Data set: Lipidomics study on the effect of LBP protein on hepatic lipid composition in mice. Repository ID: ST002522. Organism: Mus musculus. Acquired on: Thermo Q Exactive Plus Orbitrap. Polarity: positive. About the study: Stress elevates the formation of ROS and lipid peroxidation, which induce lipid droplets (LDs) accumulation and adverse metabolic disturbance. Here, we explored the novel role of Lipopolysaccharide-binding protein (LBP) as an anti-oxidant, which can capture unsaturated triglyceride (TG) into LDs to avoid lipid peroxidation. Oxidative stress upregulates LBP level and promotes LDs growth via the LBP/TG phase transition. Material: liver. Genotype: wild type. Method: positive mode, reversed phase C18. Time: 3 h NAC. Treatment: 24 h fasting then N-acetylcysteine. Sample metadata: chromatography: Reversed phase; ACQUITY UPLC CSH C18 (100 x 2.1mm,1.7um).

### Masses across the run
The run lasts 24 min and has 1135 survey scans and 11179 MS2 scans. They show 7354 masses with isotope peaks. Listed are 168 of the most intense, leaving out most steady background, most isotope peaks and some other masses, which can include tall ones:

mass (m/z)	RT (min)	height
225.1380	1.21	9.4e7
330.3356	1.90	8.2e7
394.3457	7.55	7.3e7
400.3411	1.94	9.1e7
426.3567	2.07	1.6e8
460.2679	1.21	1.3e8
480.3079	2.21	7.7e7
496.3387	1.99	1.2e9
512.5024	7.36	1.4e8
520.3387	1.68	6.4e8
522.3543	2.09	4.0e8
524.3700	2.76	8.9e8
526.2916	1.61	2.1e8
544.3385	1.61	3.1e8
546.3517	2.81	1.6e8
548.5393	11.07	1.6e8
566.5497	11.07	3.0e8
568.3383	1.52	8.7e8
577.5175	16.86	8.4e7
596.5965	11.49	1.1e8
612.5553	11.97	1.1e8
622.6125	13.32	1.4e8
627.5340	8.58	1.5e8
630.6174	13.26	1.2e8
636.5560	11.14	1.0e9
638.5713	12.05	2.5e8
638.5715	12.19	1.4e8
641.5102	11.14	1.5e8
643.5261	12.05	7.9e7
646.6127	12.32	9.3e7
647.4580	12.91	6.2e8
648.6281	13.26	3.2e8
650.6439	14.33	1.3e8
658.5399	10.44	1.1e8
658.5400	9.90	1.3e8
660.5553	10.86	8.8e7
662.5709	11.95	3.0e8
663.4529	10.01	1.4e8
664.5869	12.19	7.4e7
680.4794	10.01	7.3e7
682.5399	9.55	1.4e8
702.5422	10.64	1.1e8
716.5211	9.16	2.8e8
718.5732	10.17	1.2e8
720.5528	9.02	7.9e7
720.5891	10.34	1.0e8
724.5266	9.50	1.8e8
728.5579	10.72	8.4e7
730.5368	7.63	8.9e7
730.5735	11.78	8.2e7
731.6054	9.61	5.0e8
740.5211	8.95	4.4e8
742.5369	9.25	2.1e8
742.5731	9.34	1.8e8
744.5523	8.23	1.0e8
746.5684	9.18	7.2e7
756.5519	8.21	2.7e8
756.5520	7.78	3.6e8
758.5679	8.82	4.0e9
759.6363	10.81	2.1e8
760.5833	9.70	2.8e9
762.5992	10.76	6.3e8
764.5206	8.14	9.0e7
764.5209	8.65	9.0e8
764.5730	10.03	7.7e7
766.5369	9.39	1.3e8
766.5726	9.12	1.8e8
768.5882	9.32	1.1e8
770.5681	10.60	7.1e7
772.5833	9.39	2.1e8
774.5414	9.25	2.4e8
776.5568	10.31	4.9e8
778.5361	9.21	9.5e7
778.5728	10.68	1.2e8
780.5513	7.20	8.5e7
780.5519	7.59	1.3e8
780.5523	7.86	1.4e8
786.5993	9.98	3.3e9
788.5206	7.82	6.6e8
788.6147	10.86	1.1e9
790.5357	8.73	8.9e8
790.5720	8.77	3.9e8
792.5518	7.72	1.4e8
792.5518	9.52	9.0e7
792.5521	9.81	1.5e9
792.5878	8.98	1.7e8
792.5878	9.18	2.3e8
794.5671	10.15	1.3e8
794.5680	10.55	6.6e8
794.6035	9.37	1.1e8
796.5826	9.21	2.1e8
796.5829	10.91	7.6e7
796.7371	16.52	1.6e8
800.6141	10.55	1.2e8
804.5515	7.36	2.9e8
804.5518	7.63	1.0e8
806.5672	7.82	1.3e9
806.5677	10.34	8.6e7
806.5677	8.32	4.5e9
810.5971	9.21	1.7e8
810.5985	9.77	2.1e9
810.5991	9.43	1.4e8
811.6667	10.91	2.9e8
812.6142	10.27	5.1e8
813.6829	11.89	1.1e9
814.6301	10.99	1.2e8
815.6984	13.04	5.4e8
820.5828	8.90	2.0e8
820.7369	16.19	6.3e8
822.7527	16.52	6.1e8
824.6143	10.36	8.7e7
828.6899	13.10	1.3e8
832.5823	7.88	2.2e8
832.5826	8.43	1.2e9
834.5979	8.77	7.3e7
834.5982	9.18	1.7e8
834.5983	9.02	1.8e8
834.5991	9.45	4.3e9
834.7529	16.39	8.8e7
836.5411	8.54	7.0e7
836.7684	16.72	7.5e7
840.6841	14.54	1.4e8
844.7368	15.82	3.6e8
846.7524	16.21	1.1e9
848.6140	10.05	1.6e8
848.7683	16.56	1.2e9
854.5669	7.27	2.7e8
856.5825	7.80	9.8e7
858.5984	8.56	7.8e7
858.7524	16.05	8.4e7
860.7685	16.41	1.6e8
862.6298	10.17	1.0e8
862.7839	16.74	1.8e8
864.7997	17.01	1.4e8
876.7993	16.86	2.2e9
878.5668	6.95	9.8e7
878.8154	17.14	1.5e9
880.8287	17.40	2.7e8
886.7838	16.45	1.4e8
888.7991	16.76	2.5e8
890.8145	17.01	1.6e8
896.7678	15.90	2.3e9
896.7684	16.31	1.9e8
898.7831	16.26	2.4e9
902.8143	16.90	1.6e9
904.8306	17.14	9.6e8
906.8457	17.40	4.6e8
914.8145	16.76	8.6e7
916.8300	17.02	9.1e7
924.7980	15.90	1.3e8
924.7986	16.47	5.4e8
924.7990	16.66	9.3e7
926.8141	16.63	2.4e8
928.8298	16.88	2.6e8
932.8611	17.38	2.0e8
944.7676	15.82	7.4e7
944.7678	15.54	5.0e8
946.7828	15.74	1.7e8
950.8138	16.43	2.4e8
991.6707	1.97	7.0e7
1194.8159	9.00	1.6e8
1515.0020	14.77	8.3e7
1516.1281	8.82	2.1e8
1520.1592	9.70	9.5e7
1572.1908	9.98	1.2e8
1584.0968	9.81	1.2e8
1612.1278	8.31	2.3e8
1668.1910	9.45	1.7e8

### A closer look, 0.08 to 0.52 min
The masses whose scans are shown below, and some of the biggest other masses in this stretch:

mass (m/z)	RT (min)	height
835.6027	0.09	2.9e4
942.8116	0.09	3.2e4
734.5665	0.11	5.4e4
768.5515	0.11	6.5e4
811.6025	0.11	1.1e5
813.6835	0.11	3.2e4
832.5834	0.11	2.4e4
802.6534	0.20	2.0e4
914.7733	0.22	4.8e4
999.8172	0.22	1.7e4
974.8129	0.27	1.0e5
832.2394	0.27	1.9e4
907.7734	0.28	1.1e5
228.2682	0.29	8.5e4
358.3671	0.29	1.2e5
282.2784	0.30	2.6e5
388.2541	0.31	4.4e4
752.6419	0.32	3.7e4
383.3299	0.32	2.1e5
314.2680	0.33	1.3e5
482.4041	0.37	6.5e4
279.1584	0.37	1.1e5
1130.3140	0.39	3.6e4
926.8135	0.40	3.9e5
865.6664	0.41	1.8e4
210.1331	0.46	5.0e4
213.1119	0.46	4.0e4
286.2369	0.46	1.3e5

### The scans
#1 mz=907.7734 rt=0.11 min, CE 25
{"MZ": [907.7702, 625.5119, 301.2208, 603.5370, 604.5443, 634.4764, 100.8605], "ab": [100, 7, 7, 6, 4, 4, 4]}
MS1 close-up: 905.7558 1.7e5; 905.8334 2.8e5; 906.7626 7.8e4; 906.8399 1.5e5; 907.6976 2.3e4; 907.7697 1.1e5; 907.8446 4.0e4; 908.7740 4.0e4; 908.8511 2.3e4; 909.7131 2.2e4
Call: The ion is C57H104NaO6+. This ion alone may not settle the call.

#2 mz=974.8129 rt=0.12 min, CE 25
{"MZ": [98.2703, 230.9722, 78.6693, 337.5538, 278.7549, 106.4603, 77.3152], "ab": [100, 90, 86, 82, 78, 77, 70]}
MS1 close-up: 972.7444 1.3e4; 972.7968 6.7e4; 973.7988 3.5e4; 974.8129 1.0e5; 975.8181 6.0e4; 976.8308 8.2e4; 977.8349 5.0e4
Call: Tentative composition C63H108NO6+. A better scan would help confirm this. Much of the strong signal is not assigned to this ion.

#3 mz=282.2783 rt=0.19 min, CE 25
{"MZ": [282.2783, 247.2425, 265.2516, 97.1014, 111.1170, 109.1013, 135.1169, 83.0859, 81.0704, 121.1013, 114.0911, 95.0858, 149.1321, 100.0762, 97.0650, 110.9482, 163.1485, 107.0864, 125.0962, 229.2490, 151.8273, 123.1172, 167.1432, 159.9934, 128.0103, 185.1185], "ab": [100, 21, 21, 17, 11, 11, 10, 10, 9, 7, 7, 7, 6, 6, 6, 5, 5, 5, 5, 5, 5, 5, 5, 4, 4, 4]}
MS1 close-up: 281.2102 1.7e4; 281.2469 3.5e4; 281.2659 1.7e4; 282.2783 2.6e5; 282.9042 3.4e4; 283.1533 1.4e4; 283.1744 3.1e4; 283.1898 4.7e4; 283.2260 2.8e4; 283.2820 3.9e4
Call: A weak lead: FA 18:1 amide, C18H35NO, [M+H]+. (p = 0.57).
Peaks:
81.0704: C6H9+
83.0859: C6H11+
95.0858: C7H11+
97.0650: C6H9O+
97.1014: C7H13+
100.0762: C5H10NO+
107.0864: C8H11+
109.1013: C8H13+
111.1170: C8H15+
114.0911: C6H12NO+
121.1013: C9H13+
123.1172: C9H15+
125.0962: C8H13O+
135.1169: C10H15+
149.1321: C11H17+
167.1432: C11H19O+
247.2425: C18H31+
282.2783: C18H36NO+ precursor

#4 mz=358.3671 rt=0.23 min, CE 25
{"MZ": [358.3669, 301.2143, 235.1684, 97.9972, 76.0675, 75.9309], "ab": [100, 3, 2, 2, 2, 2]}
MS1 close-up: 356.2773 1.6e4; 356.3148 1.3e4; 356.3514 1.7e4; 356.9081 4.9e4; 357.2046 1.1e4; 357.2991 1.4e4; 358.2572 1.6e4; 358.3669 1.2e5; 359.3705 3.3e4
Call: Tentative composition C22H48NO2+.

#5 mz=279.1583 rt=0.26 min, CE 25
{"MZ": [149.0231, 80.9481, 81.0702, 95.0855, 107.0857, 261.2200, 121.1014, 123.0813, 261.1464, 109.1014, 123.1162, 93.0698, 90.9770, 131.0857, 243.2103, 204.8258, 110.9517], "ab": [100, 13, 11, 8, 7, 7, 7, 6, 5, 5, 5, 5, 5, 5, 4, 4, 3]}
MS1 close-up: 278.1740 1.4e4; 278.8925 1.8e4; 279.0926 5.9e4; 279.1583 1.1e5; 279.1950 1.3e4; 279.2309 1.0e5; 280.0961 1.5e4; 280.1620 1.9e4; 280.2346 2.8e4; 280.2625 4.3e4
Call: C16H23O4+; most likely C16H22O4 as [M+H]+. No structure assigned. (p = 0.93) Class: Benzene and substituted derivatives. A better scan would help confirm this. The spectrum may be mixed.
Peaks:
81.0702: C6H9+
93.0698: C7H9+
95.0855: C7H11+
107.0857: C8H11+
109.1014: C8H13+
121.1014: C9H13+
123.0813: C8H11O+
123.1162: C9H15+
131.0857: C10H11+
149.0231: C8H5O3+
Structure candidates for C16H22O4 [M+H]+, most likely first:
Dibutyl phthalate, CCCCOC(=O)c1ccccc1C(=O)OCCCC, p=0.18
Octyl hydrogen phthalate, CCCCCCCCOC(=O)c1ccccc1C(=O)O, p=0.08
Diisobutyl phthalate, CC(C)COC(=O)c1ccccc1C(=O)OCC(C)C, p=0.07
MEHP, CCCCC(CC)COC(=O)c1ccccc1C(=O)O, p=0.06
Di-tert-butyl phthalate, CC(C)(C)OC(=O)c1ccccc1C(=O)OC(C)(C)C, p=0.04
not listed, p=0.57

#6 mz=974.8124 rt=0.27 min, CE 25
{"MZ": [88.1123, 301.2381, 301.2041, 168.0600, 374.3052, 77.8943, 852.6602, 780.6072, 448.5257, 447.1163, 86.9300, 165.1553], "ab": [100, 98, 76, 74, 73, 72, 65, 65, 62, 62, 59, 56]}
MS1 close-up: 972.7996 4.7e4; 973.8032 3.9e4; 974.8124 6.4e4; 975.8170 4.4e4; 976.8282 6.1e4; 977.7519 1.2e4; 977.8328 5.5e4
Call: Tentative composition C63H108NO6+. A better scan would help confirm this.

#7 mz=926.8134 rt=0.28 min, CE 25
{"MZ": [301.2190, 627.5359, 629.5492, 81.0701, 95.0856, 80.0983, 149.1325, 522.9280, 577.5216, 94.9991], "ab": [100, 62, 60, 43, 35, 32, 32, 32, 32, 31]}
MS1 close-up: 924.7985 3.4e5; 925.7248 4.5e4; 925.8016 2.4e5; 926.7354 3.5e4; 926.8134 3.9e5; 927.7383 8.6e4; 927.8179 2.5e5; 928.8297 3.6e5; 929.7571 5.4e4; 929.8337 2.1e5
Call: Tentative composition C59H108NO6+. (p = 0.84).
Peaks:
81.0701: C6H9+
95.0856: C7H11+
149.1325: C11H17+
577.5216: C37H69O4+
627.5359: C41H71O4+
629.5492: C41H73O4+

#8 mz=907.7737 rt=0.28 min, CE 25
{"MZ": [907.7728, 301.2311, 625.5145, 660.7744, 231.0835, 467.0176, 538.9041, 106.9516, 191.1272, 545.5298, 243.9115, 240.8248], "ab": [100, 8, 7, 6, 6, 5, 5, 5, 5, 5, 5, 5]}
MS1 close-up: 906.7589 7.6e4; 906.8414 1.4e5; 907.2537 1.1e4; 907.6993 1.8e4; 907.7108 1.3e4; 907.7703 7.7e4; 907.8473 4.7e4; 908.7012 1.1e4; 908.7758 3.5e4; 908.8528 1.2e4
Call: The ion is C57H104NaO6+. This ion alone may not settle the call. The spectrum may be mixed.

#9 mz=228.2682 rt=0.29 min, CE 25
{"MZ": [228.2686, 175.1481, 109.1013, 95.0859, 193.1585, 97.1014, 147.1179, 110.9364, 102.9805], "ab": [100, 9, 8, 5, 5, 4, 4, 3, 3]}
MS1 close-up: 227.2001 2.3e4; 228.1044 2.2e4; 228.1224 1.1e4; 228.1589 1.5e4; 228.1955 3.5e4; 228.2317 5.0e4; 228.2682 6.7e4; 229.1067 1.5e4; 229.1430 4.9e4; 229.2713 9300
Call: The ion is C15H34N+. A better scan would help confirm this. The spectrum may be mixed.

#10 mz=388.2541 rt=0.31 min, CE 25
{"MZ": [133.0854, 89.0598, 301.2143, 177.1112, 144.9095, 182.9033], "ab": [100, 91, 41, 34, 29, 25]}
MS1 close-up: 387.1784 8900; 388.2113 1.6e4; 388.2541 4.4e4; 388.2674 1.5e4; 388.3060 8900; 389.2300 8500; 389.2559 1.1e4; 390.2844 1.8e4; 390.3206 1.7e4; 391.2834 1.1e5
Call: [M+NH4]+ of C16H34O9; best candidate, uncertain: Octaethylene glycol, OCCOCCOCCOCCOCCOCCOCCOCCO. A better scan would help confirm this. (p = 0.61).
Peaks:
89.0598: C4H9O2+
133.0854: C6H13O3+
Structure candidates for C16H34O9 [M+NH4]+, most likely first:
Octaethylene glycol, OCCOCCOCCOCCOCCOCCOCCOCCO, p=0.61
not listed, p=0.39

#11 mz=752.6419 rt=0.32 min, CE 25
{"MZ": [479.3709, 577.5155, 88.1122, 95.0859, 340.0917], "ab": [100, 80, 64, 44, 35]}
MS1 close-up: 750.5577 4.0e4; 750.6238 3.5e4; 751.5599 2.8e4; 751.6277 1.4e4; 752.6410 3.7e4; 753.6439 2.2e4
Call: The ion is C45H86NO7+. A better scan would help confirm this.

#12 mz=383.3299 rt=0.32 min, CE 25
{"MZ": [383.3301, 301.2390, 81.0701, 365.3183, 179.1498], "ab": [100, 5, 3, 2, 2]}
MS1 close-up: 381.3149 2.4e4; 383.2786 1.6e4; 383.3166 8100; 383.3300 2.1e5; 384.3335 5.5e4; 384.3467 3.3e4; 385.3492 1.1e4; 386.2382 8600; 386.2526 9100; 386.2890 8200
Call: The ion is C27H43O+. A better scan would help confirm this.

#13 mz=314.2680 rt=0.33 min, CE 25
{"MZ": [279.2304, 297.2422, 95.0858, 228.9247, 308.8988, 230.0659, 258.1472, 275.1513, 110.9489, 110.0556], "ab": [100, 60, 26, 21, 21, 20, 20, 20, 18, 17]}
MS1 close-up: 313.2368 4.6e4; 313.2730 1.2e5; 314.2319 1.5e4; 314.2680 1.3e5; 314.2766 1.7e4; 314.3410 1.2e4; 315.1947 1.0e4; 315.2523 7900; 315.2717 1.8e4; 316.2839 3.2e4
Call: The ion is C18H36NO3+. A better scan would help confirm this.

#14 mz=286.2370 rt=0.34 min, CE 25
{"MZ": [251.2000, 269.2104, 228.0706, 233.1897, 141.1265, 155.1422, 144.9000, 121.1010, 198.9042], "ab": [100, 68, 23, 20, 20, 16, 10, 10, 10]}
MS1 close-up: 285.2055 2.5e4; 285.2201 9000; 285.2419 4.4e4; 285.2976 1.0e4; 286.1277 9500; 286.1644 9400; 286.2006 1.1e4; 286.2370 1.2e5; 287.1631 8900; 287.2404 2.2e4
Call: C16H32NO3+; most likely C16H28O3 as [M+NH4]+. No structure assigned. (p = 0.82).
Peaks:
121.1010: C9H13+
233.1897: C16H25O+
251.2000: C16H27O2+
269.2104: C16H29O3+

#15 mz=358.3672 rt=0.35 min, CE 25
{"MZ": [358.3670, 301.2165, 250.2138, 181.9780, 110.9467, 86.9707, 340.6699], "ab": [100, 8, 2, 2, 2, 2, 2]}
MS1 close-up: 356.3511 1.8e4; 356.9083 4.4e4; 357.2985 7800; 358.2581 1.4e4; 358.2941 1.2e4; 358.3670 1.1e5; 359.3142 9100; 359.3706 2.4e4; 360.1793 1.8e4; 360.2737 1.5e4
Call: Tentative composition C22H48NO2+.

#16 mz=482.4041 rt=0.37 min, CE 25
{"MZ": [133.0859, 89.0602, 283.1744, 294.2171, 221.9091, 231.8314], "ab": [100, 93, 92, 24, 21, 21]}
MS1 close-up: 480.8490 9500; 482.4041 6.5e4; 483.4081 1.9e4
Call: Tentatively CCCCCCCCCCCCCOCCOCCOCCOCCOCCOCCO or a related isomer (C25H52O7, [M+NH4]+). (p = 0.52).
Peaks:
283.1744: C12H27O7+
Structure candidates for C25H52O7 [M+NH4]+, most likely first:
CCCCCCCCCCCCCOCCOCCOCCOCCOCCOCCO, p=0.41
not listed, p=0.59

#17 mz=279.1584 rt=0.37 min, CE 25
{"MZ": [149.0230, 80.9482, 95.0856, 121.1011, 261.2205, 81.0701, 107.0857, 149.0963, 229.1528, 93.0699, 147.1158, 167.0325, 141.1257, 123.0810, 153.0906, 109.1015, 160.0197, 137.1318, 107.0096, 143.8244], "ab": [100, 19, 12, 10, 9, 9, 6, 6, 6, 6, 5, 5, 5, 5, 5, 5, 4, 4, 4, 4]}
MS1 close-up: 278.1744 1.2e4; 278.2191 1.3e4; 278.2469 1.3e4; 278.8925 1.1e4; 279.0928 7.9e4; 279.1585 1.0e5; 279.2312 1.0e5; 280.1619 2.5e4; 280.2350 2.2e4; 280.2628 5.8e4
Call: C16H23O4+; most likely C16H22O4 as [M+H]+. No structure assigned. (p = 0.81) Class: Benzene and substituted derivatives. The spectrum may be mixed.
Peaks:
81.0701: C6H9+
93.0699: C7H9+
95.0856: C7H11+
107.0857: C8H11+
109.1015: C8H13+
121.1011: C9H13+
123.0810: C8H11O+
149.0230: C8H5O3+
149.0963: C10H13O+
153.0906: C9H13O2+
Structure candidates for C16H22O4 [M+H]+, most likely first:
Dibutyl phthalate, CCCCOC(=O)c1ccccc1C(=O)OCCCC, p=0.09
Octyl hydrogen phthalate, CCCCCCCCOC(=O)c1ccccc1C(=O)O, p=0.07
1-O-butyl 2-O-tert-butyl benzene-1,2-dicarboxylate, CCCCOC(=O)c1ccccc1C(=O)OC(C)(C)C, p=0.06
not listed, p=0.78

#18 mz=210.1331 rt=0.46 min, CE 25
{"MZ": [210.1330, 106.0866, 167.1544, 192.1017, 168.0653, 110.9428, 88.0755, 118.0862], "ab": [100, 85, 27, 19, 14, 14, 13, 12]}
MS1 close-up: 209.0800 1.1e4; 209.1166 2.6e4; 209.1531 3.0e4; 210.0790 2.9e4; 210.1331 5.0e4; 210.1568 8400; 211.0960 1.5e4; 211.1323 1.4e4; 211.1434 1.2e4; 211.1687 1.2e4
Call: Tentatively bis-tris, OCCN(CCO)C(CO)(CO)CO or a related isomer (C8H19NO5, [M+H]+). (p = 0.63) Class: Organonitrogen compounds. The spectrum may be mixed.
Peaks:
88.0755: C4H10NO+
106.0866: C4H12NO2+
118.0862: C5H12NO2+
210.1330: C8H20NO5+ precursor
Structure candidates for C8H19NO5 [M+H]+, most likely first:
bis-tris, OCCN(CCO)C(CO)(CO)CO, p=0.39
not listed, p=0.61

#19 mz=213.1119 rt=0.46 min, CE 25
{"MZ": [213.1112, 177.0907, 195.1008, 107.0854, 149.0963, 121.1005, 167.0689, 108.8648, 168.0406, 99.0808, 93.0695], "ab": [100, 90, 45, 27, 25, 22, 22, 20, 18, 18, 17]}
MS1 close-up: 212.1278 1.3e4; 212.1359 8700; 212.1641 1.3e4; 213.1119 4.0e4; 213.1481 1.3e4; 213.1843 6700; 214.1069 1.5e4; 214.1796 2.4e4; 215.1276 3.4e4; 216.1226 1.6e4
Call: The ion is C11H17O4+. (p = 0.96).
Peaks:
93.0695: C7H9+
99.0808: C6H11O+
107.0854: C8H11+
121.1005: C9H13+
149.0963: C10H13O+
177.0907: C11H13O2+
213.1112: C11H17O4+ precursor

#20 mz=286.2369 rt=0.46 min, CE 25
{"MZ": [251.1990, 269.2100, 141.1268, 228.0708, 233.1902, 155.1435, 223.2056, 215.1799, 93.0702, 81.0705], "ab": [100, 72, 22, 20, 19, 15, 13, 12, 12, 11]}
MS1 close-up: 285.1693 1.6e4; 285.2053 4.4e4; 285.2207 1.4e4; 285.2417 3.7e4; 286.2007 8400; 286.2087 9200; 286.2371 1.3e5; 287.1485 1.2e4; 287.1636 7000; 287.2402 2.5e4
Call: The ion is C16H32NO3+. A better scan would help confirm this.

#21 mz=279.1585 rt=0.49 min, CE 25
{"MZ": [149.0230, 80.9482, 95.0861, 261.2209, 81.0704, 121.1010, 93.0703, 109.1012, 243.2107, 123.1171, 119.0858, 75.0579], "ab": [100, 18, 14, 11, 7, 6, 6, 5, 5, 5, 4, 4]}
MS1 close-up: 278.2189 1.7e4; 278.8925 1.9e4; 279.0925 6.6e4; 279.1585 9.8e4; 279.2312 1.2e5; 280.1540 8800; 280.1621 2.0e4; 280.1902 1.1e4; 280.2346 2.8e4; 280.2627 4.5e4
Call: C16H23O4+; most likely C16H22O4 as [M+H]+. No structure assigned. (p = 0.92) Class: Benzene and substituted derivatives. The spectrum may be mixed.
Peaks:
81.0704: C6H9+
93.0703: C7H9+
95.0861: C7H11+
109.1012: C8H13+
119.0858: C9H11+
121.1010: C9H13+
123.1171: C9H15+
149.0230: C8H5O3+

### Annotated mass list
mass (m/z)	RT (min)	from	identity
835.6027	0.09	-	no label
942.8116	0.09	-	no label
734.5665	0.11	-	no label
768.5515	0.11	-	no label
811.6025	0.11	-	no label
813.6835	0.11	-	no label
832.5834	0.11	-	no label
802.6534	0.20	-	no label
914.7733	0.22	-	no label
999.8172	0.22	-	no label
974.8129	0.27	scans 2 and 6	tentatively C63H108NO6+ (the spectrum may be mixed)
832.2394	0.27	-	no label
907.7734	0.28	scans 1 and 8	probably C57H104NaO6+
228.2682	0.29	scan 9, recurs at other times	probably C15H34N+ (the spectrum may be mixed) (perhaps background, or a peak's tail)
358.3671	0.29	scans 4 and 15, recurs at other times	tentatively C22H48NO2+ (perhaps background, or a peak's tail)
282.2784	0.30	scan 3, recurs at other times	tentatively FA 18:1 amide, C18H35NO [M+H]+, usually a lab contaminant (perhaps background, or a peak's tail)
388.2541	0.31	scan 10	tentatively Octaethylene glycol, C16H34O9 [M+NH4]+, usually a lab contaminant
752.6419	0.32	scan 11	probably C45H86NO7+
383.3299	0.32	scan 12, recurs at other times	probably C27H43O+ (perhaps background, or a peak's tail)
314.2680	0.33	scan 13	probably C18H36NO3+
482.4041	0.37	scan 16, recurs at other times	tentatively CCCCCCCCCCCCCOCCOCCOCCOCCOCCOCCO or an isomer, C25H52O7 [M+NH4]+, usually a lab contaminant (perhaps background, or a peak's tail)
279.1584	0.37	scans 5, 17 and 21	probably C16H22O4 [M+H]+ (the spectrum may be mixed)
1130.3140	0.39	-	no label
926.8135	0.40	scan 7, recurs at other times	tentatively C59H108NO6+ (perhaps background, or a peak's tail)
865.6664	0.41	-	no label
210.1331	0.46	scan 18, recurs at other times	tentatively bis-tris or an isomer, C8H19NO5 [M+H]+ (the spectrum may be mixed), usually a lab contaminant (perhaps background, or a peak's tail)
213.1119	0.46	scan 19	C11H17O4+
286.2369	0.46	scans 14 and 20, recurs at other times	probably C16H28O3 [M+NH4]+ (perhaps background, or a peak's tail)